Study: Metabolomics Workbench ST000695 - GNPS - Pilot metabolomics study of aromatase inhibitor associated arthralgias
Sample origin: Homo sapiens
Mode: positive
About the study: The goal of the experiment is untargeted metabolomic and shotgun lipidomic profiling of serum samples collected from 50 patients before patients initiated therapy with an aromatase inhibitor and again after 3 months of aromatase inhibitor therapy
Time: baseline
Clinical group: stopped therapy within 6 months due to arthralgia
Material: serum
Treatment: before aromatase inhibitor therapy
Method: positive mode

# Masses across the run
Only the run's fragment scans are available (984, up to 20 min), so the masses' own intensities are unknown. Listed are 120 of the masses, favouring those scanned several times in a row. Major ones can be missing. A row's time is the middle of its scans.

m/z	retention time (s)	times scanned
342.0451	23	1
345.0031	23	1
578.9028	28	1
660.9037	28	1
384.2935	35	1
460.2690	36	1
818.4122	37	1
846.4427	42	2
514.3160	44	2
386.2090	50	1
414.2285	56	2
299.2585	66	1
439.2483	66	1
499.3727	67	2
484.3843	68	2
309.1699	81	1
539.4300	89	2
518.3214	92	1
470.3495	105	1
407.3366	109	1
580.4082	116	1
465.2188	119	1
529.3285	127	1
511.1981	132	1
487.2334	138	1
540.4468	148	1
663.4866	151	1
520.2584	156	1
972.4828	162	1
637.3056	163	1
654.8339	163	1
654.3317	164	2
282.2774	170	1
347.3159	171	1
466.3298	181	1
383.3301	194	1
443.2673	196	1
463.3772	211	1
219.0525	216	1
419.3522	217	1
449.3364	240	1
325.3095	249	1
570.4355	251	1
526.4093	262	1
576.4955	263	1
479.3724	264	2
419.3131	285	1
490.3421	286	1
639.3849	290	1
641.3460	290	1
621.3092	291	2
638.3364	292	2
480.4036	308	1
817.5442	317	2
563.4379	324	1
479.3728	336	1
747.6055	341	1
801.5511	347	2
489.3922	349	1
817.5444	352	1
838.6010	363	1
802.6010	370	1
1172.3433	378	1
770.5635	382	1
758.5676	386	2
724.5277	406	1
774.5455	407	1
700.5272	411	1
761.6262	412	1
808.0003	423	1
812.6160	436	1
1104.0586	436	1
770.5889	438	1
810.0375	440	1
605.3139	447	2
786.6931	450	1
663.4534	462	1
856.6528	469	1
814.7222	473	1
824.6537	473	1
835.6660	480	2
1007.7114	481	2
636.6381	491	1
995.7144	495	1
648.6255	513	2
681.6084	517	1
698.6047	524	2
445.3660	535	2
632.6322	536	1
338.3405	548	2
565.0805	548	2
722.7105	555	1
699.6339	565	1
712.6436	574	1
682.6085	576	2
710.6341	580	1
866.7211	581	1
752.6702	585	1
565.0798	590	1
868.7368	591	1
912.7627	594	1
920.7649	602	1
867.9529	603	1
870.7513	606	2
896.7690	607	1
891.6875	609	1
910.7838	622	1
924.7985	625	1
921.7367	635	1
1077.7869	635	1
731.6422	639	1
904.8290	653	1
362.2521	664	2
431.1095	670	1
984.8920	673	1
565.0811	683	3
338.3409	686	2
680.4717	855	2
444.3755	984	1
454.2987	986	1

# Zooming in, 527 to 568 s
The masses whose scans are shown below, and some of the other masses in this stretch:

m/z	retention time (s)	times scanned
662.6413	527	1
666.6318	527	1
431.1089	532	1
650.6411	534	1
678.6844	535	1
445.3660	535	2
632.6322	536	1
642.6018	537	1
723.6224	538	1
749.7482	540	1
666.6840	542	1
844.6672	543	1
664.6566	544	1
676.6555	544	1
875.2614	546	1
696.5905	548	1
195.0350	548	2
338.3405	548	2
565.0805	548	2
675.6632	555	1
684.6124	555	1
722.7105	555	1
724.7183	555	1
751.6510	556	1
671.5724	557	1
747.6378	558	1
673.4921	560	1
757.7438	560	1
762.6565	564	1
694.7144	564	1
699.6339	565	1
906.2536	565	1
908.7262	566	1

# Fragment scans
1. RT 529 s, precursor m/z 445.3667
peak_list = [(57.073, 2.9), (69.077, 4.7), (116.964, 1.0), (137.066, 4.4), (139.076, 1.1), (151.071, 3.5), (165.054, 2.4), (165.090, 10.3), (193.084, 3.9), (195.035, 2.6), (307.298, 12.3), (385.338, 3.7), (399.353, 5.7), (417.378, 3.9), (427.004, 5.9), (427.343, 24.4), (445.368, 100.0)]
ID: Ion formula probably C29H49O3+. The call may need more than this one scan.

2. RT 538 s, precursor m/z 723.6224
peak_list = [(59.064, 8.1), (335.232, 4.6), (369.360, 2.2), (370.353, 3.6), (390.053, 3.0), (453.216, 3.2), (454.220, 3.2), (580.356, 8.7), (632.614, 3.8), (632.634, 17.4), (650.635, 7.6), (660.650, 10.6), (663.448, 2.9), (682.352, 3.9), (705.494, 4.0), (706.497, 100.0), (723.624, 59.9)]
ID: Ion formula probably C43H83N2O6+. Another ion of the same compound would help confirm this.

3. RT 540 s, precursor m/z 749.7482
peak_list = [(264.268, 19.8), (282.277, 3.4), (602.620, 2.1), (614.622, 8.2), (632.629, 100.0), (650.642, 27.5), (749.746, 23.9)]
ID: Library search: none. Formula candidates: C48H97N2O3+ 0.11; C53H97O+ 0.09.

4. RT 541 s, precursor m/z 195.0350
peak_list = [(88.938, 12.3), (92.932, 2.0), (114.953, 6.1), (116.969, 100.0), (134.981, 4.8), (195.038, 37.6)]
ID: Reads as inorganic or metal-containing ion.

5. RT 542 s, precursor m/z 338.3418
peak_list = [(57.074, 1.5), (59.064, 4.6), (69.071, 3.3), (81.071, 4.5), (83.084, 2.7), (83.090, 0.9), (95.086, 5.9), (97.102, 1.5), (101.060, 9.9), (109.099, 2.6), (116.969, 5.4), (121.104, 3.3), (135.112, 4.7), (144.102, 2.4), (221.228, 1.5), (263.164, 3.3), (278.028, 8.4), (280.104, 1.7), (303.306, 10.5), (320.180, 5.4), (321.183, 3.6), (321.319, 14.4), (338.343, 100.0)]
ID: The ion is C22H44NO+.

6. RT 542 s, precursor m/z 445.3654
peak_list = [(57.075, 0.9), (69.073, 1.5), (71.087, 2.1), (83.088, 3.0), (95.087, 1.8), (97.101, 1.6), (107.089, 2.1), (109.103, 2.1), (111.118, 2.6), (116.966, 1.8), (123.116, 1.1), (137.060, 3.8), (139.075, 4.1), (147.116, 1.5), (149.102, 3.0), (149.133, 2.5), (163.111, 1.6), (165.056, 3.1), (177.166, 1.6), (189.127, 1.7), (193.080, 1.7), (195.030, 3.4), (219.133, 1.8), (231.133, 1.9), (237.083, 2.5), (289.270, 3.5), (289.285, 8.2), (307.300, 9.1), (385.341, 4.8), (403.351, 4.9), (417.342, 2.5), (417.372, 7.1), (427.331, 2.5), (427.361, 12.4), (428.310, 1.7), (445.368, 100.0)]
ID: Ion formula probably C29H49O3+.

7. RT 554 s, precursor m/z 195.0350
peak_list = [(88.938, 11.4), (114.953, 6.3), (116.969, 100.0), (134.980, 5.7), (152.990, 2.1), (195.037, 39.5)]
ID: Reads as inorganic or metal-containing ion.

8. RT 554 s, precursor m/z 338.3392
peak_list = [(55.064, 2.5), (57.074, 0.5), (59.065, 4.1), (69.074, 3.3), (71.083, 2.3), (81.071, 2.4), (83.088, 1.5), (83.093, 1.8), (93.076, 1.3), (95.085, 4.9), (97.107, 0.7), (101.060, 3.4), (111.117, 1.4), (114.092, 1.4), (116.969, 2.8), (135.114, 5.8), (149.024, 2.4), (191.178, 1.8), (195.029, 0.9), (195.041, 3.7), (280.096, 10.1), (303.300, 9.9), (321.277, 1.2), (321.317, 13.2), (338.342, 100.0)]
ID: Ion formula probably C22H44NO+. This scan alone may not settle the call.

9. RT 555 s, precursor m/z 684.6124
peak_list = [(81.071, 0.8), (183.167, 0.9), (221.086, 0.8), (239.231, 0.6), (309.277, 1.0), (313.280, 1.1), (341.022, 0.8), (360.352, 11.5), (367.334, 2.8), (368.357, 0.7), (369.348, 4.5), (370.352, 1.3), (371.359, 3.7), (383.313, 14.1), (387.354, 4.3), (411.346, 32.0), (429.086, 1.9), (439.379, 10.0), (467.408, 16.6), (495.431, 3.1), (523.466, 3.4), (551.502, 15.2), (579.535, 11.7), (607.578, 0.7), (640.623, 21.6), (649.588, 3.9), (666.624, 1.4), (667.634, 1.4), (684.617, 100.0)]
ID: The ion is C41H82NO6+. Likely class: Glycerolipids. This scan alone may not settle the call.
Fragment ions:
- 367.334 = C27H43+
- 383.313 = C23H43O4+
- 411.346 = C25H47O4+
- 439.379 = C27H51O4+
- 467.408 = C29H55O4+
- 551.502 = C35H67O4+
- 579.535 = C37H71O4+
- 640.623 = C40H82NO4+ loss of CO2
- 684.617 = precursor

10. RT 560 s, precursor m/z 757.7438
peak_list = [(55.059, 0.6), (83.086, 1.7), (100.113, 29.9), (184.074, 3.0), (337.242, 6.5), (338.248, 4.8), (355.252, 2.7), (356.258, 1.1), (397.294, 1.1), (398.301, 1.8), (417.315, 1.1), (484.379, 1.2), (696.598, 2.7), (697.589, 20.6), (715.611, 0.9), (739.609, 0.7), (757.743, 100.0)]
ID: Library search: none. Formula: undetermined. Low-mass fragments fit 100.113 C6H14N+, 83.086 C6H11+.

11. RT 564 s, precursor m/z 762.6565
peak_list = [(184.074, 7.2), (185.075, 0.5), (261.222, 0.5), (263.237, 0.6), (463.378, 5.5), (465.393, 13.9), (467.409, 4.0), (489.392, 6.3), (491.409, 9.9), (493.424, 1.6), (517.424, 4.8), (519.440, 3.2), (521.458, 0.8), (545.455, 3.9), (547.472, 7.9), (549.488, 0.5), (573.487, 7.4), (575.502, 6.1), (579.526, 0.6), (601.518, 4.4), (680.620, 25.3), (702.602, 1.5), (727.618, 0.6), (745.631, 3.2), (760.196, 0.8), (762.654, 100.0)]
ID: The ion is C47H88NO6+. Likely class: Glycerolipids.
Fragment ions:
- 463.378 = C29H51O4+
- 465.393 = C29H53O4+
- 467.409 = C29H55O4+
- 489.392 = C31H53O4+
- 491.409 = C31H55O4+
- 493.424 = C31H57O4+
- 517.424 = C33H57O4+
- 519.440 = C33H59O4+
- 545.455 = C35H61O4+
- 547.472 = C35H63O4+
- 573.487 = C37H65O4+
- 575.502 = C37H67O4+
- 601.518 = C39H69O4+
- 680.620 = C42H82NO5+ loss of C5H6O
- 702.602 = C44H80NO5+ loss of C3H8O
- 745.631 = C47H85O6+ loss of NH3
- 762.654 = precursor

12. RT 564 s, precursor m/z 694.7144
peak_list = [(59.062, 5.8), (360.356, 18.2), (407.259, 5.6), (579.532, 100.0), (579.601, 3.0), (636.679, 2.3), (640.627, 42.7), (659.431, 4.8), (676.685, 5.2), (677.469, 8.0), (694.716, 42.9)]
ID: Reads as inorganic or metal-containing ion.

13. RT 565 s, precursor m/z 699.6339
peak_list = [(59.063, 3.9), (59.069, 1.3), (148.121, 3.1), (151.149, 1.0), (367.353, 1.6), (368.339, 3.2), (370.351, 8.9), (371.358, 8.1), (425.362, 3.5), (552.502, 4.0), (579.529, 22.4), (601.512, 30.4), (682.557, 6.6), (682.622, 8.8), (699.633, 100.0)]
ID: Reads as inorganic or metal-containing ion.

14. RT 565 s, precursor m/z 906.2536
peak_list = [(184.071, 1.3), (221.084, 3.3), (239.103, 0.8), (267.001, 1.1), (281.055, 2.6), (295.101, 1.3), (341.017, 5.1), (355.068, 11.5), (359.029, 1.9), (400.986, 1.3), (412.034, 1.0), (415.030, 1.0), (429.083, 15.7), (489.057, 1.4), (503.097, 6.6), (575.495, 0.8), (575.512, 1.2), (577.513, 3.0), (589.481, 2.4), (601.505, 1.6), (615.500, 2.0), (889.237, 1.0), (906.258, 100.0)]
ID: Reads as siloxane background ion.

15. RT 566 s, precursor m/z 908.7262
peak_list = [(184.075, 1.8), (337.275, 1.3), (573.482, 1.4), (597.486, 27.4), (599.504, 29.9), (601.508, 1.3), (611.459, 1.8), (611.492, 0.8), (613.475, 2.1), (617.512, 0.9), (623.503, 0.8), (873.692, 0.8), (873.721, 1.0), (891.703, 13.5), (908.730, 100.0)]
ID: Ion C57H98NO7+, likely [M+NH4]+ of C57H94O7; structure open. Likely class: Glycerolipids.
Fragment ions:
- 337.275 = C21H37O3+
- 597.486 = C39H65O4+
- 599.504 = C39H67O4+
- 891.703 = C57H95O7+ loss of NH3
- 908.730 = precursor

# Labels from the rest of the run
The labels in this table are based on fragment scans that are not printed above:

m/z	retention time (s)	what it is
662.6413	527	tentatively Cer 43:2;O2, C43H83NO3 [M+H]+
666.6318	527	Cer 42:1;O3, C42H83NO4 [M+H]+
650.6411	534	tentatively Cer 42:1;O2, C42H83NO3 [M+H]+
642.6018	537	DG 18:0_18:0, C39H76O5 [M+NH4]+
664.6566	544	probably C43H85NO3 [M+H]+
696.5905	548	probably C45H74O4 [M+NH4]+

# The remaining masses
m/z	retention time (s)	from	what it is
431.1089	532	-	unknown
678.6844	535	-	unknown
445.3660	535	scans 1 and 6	tentatively C29H49O3+
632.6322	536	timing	probably [M+H-H2O]+ of the molecule that gives 650.6411 (tentatively Cer 42:1;O2)
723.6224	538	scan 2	tentatively C43H83N2O6+
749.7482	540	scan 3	unknown
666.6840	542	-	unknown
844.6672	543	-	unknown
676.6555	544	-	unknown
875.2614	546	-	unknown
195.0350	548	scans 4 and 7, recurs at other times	probably an inorganic or metal-containing ion (perhaps background, or a peak's tail)
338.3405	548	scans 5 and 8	probably C22H44NO+
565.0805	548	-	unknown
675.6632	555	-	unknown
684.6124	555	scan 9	probably C41H82NO6+
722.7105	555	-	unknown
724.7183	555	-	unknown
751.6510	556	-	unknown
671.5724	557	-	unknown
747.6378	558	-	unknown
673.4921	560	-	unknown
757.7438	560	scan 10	unknown
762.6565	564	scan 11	C47H88NO6+
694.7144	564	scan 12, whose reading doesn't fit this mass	unknown
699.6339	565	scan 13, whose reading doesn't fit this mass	unknown
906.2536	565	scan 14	probably a siloxane background ion
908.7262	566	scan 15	probably C57H94O7 [M+NH4]+

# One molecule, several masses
- At 534 s, 2 masses probably come from one molecule, tentatively Cer 42:1;O2 (C42H83NO3): 650.6411 [M+H]+ and 632.6322 [M+H-H2O]+.